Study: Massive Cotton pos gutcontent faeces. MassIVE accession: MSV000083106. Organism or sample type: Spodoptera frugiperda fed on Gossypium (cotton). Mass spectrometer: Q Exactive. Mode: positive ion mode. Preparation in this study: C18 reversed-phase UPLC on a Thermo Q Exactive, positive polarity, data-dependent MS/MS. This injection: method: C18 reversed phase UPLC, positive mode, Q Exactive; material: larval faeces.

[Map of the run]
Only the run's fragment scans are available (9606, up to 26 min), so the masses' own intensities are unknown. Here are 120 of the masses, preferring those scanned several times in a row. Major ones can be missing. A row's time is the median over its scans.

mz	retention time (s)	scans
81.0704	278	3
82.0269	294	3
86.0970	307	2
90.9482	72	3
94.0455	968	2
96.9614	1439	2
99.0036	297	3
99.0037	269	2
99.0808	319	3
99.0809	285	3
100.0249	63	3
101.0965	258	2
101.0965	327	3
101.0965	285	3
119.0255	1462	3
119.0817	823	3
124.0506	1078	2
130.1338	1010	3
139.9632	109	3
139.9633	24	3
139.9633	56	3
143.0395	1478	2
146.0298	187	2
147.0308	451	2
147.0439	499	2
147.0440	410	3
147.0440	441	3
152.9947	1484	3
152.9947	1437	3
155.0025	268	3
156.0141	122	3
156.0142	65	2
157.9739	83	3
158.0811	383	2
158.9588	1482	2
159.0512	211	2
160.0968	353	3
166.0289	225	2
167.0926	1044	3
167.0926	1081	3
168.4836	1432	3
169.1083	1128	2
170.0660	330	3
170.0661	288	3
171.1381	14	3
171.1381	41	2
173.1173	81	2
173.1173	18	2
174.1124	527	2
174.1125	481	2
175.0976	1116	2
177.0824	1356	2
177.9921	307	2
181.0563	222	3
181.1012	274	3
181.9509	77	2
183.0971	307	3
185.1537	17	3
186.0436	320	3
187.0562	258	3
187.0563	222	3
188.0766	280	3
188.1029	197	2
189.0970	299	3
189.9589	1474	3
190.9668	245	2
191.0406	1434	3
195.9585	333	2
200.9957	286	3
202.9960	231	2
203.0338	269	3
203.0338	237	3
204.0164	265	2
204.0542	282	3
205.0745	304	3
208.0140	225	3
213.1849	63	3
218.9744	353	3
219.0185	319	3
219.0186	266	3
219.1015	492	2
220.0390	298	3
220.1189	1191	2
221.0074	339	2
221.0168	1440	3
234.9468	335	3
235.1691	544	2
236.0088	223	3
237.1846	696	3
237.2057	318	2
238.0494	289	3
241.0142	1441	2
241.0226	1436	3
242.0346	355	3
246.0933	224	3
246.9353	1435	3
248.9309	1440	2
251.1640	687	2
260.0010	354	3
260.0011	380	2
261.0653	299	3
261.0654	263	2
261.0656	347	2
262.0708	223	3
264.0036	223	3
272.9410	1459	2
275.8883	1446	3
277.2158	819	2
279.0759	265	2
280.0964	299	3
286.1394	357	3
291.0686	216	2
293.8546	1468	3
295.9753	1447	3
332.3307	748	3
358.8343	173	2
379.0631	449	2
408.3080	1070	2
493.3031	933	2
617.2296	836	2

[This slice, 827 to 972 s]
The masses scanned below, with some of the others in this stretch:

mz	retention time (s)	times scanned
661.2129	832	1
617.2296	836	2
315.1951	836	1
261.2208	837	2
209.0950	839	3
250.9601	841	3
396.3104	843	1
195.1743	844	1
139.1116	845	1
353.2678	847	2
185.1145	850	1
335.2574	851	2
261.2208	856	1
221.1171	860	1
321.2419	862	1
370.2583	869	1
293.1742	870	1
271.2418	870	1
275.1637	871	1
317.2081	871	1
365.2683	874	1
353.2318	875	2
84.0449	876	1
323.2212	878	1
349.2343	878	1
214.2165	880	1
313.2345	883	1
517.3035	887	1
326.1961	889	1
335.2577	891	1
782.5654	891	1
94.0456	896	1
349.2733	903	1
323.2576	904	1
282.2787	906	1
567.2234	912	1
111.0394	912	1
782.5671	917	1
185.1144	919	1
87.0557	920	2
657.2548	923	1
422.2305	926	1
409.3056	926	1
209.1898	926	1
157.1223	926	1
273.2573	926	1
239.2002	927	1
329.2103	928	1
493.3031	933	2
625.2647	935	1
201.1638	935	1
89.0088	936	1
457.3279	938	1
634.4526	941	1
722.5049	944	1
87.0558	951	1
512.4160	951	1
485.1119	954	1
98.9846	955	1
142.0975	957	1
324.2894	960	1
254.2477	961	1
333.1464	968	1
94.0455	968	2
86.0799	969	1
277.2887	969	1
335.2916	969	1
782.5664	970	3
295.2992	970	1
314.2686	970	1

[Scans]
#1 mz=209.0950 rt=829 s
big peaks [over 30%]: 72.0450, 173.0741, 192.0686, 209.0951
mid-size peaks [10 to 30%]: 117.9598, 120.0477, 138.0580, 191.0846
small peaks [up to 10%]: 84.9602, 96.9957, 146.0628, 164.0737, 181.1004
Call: Ion formula probably C7H17N2O3S+. The call may need more than this one scan.
Peak formulas, by exact mass:
- 209.0951 C7H17N2O3S+ (precursor)
- 192.0686 C7H14NO3S+ (NH3 lost)
- 191.0846 C7H15N2O2S+ (H2O lost)
- 181.1004 C6H17N2O2S+ (CO lost)
- 173.0741 C7H13N2OS+ (2 H2O lost)
- 164.0737 C6H14NO2S+ (CH3NO lost)
- 138.0580 C4H12NO2S+ (C3H5NO lost)
- 120.0477 C4H10NOS+ (C3H7NO2 lost)
- 96.9957 CH5O3S+
- 72.0450 C3H6NO+

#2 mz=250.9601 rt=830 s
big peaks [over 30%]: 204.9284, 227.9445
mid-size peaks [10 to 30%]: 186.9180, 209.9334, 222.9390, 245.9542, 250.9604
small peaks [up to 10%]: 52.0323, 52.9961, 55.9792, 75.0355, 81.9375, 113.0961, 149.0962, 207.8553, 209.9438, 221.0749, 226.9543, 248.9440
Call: Likely inorganic or metal-containing ion.

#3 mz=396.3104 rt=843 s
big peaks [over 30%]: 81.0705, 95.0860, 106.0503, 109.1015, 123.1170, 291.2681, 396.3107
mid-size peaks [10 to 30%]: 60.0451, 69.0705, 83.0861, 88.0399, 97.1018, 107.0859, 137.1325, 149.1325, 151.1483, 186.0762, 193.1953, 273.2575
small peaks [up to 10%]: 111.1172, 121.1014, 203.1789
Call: Composition C23H42NO4+; not identified further.
Peak formulas, by exact mass:
- 396.3107 C23H42NO4+ (precursor)
- 291.2681 C20H35O+
- 273.2575 C20H33+
- 193.1953 C14H25+
- 186.0762 C8H12NO4+
- 151.1483 C11H19+
- 149.1325 C11H17+
- 137.1325 C10H17+
- 123.1170 C9H15+
- 121.1014 C9H13+
- 111.1172 C8H15+
- 109.1015 C8H13+
- 107.0859 C8H11+
- 106.0503 C3H8NO3+
- 97.1018 C7H13+
- 95.0860 C7H11+
- 88.0399 C3H6NO2+
- 83.0861 C6H11+
- 81.0705 C6H9+
- 69.0705 C5H9+
- 60.0451 C2H6NO+

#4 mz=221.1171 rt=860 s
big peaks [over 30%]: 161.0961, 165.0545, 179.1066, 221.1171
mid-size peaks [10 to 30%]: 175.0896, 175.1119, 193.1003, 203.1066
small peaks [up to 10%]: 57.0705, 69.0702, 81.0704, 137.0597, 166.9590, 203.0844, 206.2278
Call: Composition C13H17O3+; not identified further.
Peak formulas, by exact mass:
- 221.1171 C13H17O3+ (precursor)
- 203.1066 C13H15O2+ (H2O lost)
- 179.1066 C11H15O2+ (C2H2O lost)
- 175.1119 C12H15O+ (CH2O2 lost)
- 165.0545 C9H9O3+ (C4H8 lost)
- 161.0961 C11H13O+ (C2H4O2 lost)
- 137.0597 C8H9O2+ (C5H8O lost)
- 81.0704 C6H9+
- 69.0702 C5H9+
- 57.0705 C4H9+

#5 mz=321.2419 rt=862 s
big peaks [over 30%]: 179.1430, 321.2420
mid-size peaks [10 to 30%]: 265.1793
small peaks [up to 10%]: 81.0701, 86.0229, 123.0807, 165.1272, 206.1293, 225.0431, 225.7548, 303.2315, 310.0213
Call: Composition C20H33O3+; not identified further.
Peak formulas, by exact mass:
- 321.2420 C20H33O3+ (precursor)
- 179.1430 C12H19O+
- 165.1272 C11H17O+
- 123.0807 C8H11O+
- 81.0701 C6H9+

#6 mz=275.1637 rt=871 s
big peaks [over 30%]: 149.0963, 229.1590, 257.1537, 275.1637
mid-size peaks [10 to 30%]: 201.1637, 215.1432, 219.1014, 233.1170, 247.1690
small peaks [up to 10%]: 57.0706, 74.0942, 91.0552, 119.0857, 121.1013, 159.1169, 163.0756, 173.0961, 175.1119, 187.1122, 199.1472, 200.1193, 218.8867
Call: Composition C17H23O3+; not identified further.
Peak formulas, by exact mass:
- 275.1637 C17H23O3+ (precursor)
- 257.1537 C17H21O2+ (H2O lost)
- 247.1690 C16H23O2+ (CO lost)
- 233.1170 C14H17O3+ (C3H6 lost)
- 229.1590 C16H21O+ (CH2O2 lost)
- 219.1014 C13H15O3+ (C4H8 lost)
- 215.1432 C15H19O+ (C2H4O2 lost)
- 201.1637 C15H21+ (C2H2O3 lost)
- 200.1193 C14H16O+•
- 187.1122 C13H15O+ (C4H8O2 lost)
- 175.1119 C12H15O+
- 173.0961 C12H13O+
- 163.0756 C10H11O2+
- 159.1169 C12H15+
- 149.0963 C10H13O+
- 121.1013 C9H13+
- 119.0857 C9H11+
- 91.0552 C7H7+
- 57.0706 C4H9+

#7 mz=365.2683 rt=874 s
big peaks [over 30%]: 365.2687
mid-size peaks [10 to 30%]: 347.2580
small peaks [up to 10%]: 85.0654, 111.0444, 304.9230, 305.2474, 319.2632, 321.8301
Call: Ion C22H37O4+, likely [M+H]+ of C22H36O4; structure open.
Peak formulas, by exact mass:
- 365.2687 C22H37O4+ (precursor)
- 347.2580 C22H35O3+ (H2O lost)
- 319.2632 C21H35O2+ (CH2O2 lost)
- 305.2474 C20H33O2+ (C2H4O2 lost)
- 111.0444 C6H7O2+
- 85.0654 C5H9O+

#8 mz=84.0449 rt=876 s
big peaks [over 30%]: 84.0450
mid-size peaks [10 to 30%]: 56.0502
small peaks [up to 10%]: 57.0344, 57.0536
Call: Composition C4H6NO+; not identified further.
Peak formulas, by exact mass:
- 84.0450 C4H6NO+ (precursor)
- 57.0344 C3H5O+ (HCN lost)
- 56.0502 C3H6N+ (CO lost)

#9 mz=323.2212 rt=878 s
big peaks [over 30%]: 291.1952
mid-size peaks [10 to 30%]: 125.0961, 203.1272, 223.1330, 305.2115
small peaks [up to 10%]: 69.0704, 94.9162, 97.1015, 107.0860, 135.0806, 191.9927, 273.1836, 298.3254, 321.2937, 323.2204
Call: Tentatively the lipid FA 18:4;O2 methyl ester (C19H30O4, [M+H]+).
Peak formulas, by exact mass:
- 323.2204 C19H31O4+ (precursor)
- 305.2115 C19H29O3+ (H2O lost)
- 291.1952 C18H27O3+ (CH4O lost)
- 223.1330 C13H19O3+
- 135.0806 C9H11O+
- 125.0961 C8H13O+
- 107.0860 C8H11+
- 97.1015 C7H13+
- 69.0704 C5H9+

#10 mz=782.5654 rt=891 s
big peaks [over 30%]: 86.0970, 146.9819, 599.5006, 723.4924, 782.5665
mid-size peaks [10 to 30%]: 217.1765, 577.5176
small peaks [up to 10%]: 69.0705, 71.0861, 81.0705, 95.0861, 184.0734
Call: Probably PC 34:1, C42H82NO8P, as [M+Na]+.
Peak formulas, by exact mass:
- 782.5665 C42H82NNaO8P+ (precursor)
- 599.5006 C37H68NaO4+
- 577.5176 C35H70NaO4+
- 146.9819 C2H5NaO4P+
- 95.0861 C7H11+
- 86.0970 C5H12N+
- 81.0705 C6H9+
- 71.0861 C5H11+
- 69.0705 C5H9+

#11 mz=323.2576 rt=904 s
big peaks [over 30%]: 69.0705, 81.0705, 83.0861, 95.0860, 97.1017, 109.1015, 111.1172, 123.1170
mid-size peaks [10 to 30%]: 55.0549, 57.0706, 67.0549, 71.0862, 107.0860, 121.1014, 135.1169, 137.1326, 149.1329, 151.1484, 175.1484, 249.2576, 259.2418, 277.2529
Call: Composition C20H35O3+; not identified further.
Peak formulas, by exact mass:
- 277.2529 C19H33O+ (CH2O2 lost)
- 259.2418 C19H31+ (CH2O2 + H2O lost)
- 249.2576 C18H33+ (C2H2O3 lost)
- 175.1484 C13H19+
- 151.1484 C11H19+
- 149.1329 C11H17+
- 137.1326 C10H17+
- 135.1169 C10H15+
- 123.1170 C9H15+
- 121.1014 C9H13+
- 111.1172 C8H15+
- 109.1015 C8H13+
- 107.0860 C8H11+
- 97.1017 C7H13+
- 95.0860 C7H11+
- 83.0861 C6H11+
- 81.0705 C6H9+
- 71.0862 C5H11+
- 69.0705 C5H9+
- 67.0549 C5H7+
- 57.0706 C4H9+
- 55.0549 C4H7+

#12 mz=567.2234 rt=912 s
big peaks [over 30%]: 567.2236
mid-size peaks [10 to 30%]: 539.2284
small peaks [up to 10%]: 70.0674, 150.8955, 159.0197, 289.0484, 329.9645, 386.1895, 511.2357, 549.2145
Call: Ion formula probably C32H31N4O6+.
Peak formulas, by exact mass:
- 567.2236 C32H31N4O6+ (precursor)
- 549.2145 C32H29N4O5+ (H2O lost)
- 539.2284 C31H31N4O5+ (CO lost)
- 511.2357 C30H31N4O4+ (C2O2 lost)
- 386.1895 C26H26O3+•

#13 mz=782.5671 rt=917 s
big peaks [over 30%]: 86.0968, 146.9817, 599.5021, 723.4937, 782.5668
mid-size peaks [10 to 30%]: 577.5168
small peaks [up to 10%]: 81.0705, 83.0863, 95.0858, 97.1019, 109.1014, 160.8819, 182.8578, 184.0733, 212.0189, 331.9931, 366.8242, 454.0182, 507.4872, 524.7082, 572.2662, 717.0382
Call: Probably PC 34:1, C42H82NO8P, as [M+Na]+.
Peak formulas, by exact mass:
- 782.5668 C42H82NNaO8P+ (precursor)
- 723.4937 C39H73NaO8P+ (C3H9N lost)
- 599.5021 C37H68NaO4+
- 577.5168 C35H70NaO4+
- 146.9817 C2H5NaO4P+
- 109.1014 C8H13+
- 97.1019 C7H13+
- 95.0858 C7H11+
- 86.0968 C5H12N+
- 83.0863 C6H11+
- 81.0705 C6H9+

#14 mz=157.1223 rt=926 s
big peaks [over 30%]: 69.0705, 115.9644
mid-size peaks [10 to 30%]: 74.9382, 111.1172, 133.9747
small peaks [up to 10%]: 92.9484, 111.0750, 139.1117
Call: Ion formula probably C9H17O2+. The call may need more than this one scan. Some main peaks are unassigned, so the spectrum may be mixed.

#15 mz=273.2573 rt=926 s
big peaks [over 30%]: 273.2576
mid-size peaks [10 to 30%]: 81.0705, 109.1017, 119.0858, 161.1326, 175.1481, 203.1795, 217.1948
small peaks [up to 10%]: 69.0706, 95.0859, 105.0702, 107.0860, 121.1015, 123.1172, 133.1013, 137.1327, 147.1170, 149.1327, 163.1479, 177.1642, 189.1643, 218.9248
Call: Composition C20H33+; not identified further.
Peak formulas, by exact mass:
- 273.2576 C20H33+ (precursor)
- 203.1795 C15H23+ (C5H10 lost)
- 189.1643 C14H21+ (C6H12 lost)
- 177.1642 C13H21+ (C7H12 lost)
- 175.1481 C13H19+ (C7H14 lost)
- 163.1479 C12H19+
- 161.1326 C12H17+
- 149.1327 C11H17+
- 147.1170 C11H15+
- 137.1327 C10H17+
- 133.1013 C10H13+
- 123.1172 C9H15+
- 121.1015 C9H13+
- 119.0858 C9H11+
- 109.1017 C8H13+
- 107.0860 C8H11+
- 105.0702 C8H9+
- 95.0859 C7H11+
- 81.0705 C6H9+
- 69.0706 C5H9+

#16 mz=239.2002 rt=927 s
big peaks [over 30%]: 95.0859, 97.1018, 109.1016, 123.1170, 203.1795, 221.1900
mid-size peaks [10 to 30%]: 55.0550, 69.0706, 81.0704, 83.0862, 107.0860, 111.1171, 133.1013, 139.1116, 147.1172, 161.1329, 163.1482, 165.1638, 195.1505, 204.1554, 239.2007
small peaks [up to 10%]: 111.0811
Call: Composition C15H27O2+; not identified further.
Peak formulas, by exact mass:
- 239.2007 C15H27O2+ (precursor)
- 221.1900 C15H25O+ (H2O lost)
- 203.1795 C15H23+ (2 H2O lost)
- 165.1638 C12H21+ (C3H6O2 lost)
- 163.1482 C12H19+ (C3H8O2 lost)
- 161.1329 C12H17+
- 139.1116 C9H15O+
- 123.1170 C9H15+
- 111.1171 C8H15+
- 111.0811 C7H11O+
- 109.1016 C8H13+
- 107.0860 C8H11+
- 97.1018 C7H13+
- 95.0859 C7H11+
- 83.0862 C6H11+
- 81.0704 C6H9+
- 69.0706 C5H9+
- 55.0550 C4H7+

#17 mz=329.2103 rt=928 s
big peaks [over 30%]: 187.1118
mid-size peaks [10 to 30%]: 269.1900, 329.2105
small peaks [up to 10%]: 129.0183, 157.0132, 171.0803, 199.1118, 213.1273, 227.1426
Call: Ion C21H29O3+, likely [M+H]+ of C21H28O3; structure open. Likely class: Prenol lipids.
Chance of each structure for C21H28O3 [M+H]+:
- methyl 7-oxodehydroabietate, COC(=O)C1(C)CCCC2(C)c3ccc(C(C)C)cc3C(=O)CC12, p=0.49
- COC(=O)C1(C)CCCC2(C)c3cc(O)c(C(C)C)cc3C=CC12, p=0.14
- C=C(C)c1cc(O)cc2c1CCC1C(C)(C(=O)OC)CCCC21C, p=0.06
- other, p=0.31
Peak formulas, by exact mass:
- 329.2105 C21H29O3+ (precursor)
- 269.1900 C19H25O+ (C2H4O2 lost)
- 213.1273 C15H17O+
- 199.1118 C14H15O+
- 187.1118 C13H15O+
- 171.0803 C12H11O+

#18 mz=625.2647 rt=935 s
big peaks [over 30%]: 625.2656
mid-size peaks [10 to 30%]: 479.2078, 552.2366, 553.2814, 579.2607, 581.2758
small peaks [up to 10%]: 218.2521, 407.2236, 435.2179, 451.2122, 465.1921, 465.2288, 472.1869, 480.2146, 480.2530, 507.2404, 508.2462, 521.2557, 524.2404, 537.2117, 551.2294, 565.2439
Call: Ion C35H37N4O7+, likely [M+H]+ of C35H36N4O7; structure open. Likely class: Tetrapyrroles and derivatives.
Peak formulas, by exact mass:
- 625.2656 C35H37N4O7+ (precursor)
- 581.2758 C34H37N4O5+ (CO2 lost)
- 579.2607 C34H35N4O5+ (CH2O2 lost)
- 565.2439 C33H33N4O5+ (C2H4O2 lost)
- 553.2814 C33H37N4O4+ (C2O3 lost)
- 552.2366 C32H32N4O5+•
- 551.2294 C32H31N4O5+ (C3H6O2 lost)
- 480.2146 C26H30N3O6+
- 472.1869 C27H26N3O5+
- 451.2122 C27H31O6+

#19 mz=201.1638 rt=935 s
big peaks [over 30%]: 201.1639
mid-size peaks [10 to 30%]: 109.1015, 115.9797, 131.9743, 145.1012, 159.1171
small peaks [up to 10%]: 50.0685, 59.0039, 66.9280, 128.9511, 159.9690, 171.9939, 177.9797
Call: Ion formula probably C15H21+.

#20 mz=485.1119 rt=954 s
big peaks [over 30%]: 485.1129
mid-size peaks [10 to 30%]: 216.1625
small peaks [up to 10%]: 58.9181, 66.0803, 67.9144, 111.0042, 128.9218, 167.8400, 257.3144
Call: Ion formula probably C23H21F3N2NaO3S+. Another ion of the same compound would help confirm this.

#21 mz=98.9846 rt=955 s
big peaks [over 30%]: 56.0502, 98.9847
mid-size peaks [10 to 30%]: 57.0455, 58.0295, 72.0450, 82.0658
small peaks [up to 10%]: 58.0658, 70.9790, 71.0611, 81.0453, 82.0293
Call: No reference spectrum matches. No formula scored well.

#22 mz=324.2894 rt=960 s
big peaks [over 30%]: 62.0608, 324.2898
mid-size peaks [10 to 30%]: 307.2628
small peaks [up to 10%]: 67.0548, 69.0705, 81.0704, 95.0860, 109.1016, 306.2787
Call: [M+H]+ of NAE 18:2, C20H37NO2.
Peak formulas, by exact mass:
- 324.2898 C20H38NO2+ (precursor)
- 109.1016 C8H13+
- 95.0860 C7H11+
- 81.0704 C6H9+
- 69.0705 C5H9+
- 67.0548 C5H7+
- 62.0608 C2H8NO+

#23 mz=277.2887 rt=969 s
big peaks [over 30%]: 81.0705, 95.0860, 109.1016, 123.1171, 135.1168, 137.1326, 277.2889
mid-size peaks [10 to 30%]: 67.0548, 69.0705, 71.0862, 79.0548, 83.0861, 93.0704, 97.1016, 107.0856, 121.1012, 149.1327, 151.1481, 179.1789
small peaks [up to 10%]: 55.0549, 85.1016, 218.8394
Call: Composition C20H37+; not identified further.
Peak formulas, by exact mass:
- 277.2889 C20H37+ (precursor)
- 151.1481 C11H19+
- 149.1327 C11H17+
- 137.1326 C10H17+
- 135.1168 C10H15+
- 123.1171 C9H15+
- 121.1012 C9H13+
- 109.1016 C8H13+
- 107.0856 C8H11+
- 97.1016 C7H13+
- 95.0860 C7H11+
- 93.0704 C7H9+
- 85.1016 C6H13+
- 83.0861 C6H11+
- 81.0705 C6H9+
- 79.0548 C6H7+
- 71.0862 C5H11+
- 69.0705 C5H9+
- 67.0548 C5H7+
- 55.0549 C4H7+

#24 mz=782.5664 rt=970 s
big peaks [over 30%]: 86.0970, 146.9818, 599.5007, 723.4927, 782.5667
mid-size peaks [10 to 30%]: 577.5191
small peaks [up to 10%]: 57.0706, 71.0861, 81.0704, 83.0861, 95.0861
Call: [M+Na]+ of PC 34:1, C42H82NO8P.
Peak formulas, by exact mass:
- 782.5667 C42H82NNaO8P+ (precursor)
- 723.4927 C39H73NaO8P+ (C3H9N lost)
- 599.5007 C37H68NaO4+
- 146.9818 C2H5NaO4P+
- 95.0861 C7H11+
- 86.0970 C5H12N+
- 83.0861 C6H11+
- 81.0704 C6H9+
- 71.0861 C5H11+
- 57.0706 C4H9+

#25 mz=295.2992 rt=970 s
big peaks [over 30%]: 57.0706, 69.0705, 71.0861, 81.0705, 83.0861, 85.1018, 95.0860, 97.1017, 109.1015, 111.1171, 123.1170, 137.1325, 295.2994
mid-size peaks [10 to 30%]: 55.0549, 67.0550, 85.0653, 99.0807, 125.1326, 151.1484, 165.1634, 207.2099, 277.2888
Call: Composition C20H39O+; not identified further.
Peak formulas, by exact mass:
- 295.2994 C20H39O+ (precursor)
- 277.2888 C20H37+ (H2O lost)
- 165.1634 C12H21+
- 151.1484 C11H19+
- 137.1325 C10H17+
- 125.1326 C9H17+
- 123.1170 C9H15+
- 111.1171 C8H15+
- 109.1015 C8H13+
- 99.0807 C6H11O+
- 97.1017 C7H13+
- 95.0860 C7H11+
- 85.1018 C6H13+
- 85.0653 C5H9O+
- 83.0861 C6H11+
- 81.0705 C6H9+
- 71.0861 C5H11+
- 69.0705 C5H9+
- 67.0550 C5H7+
- 57.0706 C4H9+
- 55.0549 C4H7+

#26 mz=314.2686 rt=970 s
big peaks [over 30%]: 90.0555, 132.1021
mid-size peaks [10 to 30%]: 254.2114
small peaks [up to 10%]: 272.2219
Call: Ion C18H36NO3+, likely [M+H]+ of C18H35NO3; structure open. Likely class: Carboxylic acids and derivatives.
Peak formulas, by exact mass:
- 272.2219 C15H30NO3+ (C3H6 lost)
- 254.2114 C15H28NO2+ (C3H8O lost)
- 132.1021 C6H14NO2+
- 90.0555 C3H8NO2+

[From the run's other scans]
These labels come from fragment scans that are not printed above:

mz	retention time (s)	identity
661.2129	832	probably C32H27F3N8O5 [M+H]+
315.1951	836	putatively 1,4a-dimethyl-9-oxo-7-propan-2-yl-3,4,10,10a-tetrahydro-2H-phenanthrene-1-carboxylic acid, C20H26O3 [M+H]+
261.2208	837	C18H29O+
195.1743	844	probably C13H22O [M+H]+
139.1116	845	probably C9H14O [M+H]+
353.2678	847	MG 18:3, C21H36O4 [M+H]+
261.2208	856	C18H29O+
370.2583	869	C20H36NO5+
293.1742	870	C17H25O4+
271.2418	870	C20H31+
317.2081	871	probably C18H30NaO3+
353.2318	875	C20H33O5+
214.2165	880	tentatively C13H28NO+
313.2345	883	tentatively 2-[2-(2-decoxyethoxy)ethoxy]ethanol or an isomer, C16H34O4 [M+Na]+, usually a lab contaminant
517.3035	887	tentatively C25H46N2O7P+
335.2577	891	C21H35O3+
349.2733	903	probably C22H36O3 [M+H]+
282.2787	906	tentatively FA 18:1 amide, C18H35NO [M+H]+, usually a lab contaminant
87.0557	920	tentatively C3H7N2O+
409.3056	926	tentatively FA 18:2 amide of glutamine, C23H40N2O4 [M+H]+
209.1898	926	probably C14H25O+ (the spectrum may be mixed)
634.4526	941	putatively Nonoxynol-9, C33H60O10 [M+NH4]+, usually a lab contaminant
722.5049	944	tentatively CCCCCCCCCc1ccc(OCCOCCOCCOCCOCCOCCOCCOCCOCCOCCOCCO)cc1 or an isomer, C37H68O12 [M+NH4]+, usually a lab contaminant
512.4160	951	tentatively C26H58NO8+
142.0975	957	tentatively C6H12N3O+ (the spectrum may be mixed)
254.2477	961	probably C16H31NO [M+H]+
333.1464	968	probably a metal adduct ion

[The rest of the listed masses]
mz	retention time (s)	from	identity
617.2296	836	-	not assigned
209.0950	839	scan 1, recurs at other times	tentatively C7H17N2O3S+ (perhaps background, or a peak's tail)
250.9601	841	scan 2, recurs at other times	probably an inorganic or metal-containing ion (perhaps background, or a peak's tail)
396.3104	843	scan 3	C23H42NO4+
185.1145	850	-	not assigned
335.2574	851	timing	probably [M+H-H2O]+ of the molecule that gives 353.2678 (MG 18:3)
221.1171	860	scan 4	C13H17O3+
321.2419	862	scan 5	C20H33O3+
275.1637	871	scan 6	C17H23O3+
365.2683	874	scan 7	probably C22H36O4 [M+H]+
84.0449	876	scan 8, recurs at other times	C4H6NO+ (perhaps background, or a peak's tail)
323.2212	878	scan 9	tentatively FA 18:4;O2 methyl ester, C19H30O4 [M+H]+
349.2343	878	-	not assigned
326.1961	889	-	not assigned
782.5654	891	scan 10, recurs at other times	likely PC 34:1, C42H82NO8P [M+Na]+ (perhaps background, or a peak's tail)
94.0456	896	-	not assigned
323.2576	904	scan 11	C20H35O3+
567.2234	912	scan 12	tentatively C32H31N4O6+
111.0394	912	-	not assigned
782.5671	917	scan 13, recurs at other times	likely PC 34:1, C42H82NO8P [M+Na]+ (perhaps background, or a peak's tail)
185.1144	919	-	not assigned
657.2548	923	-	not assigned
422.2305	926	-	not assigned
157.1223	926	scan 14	tentatively C9H17O2+ (the spectrum may be mixed)
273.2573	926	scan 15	C20H33+
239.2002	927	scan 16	C15H27O2+
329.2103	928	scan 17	probably C21H28O3 [M+H]+
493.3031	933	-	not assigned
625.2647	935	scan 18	probably C35H36N4O7 [M+H]+
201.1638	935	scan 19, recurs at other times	tentatively C15H21+ (perhaps background, or a peak's tail)
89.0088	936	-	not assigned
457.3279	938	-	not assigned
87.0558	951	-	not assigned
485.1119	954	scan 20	tentatively C23H21F3N2NaO3S+
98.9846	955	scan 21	not assigned
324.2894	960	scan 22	NAE 18:2, C20H37NO2 [M+H]+
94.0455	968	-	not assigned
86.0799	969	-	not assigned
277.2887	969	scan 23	C20H37+
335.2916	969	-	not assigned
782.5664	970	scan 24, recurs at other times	PC 34:1, C42H82NO8P [M+Na]+ (perhaps background, or a peak's tail)
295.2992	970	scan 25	C20H39O+
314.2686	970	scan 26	probably C18H35NO3 [M+H]+

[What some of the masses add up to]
- At 847 s, 2 masses probably come from one molecule, MG 18:3 (C21H36O4): 353.2678 [M+H]+ and 335.2574 [M+H-H2O]+.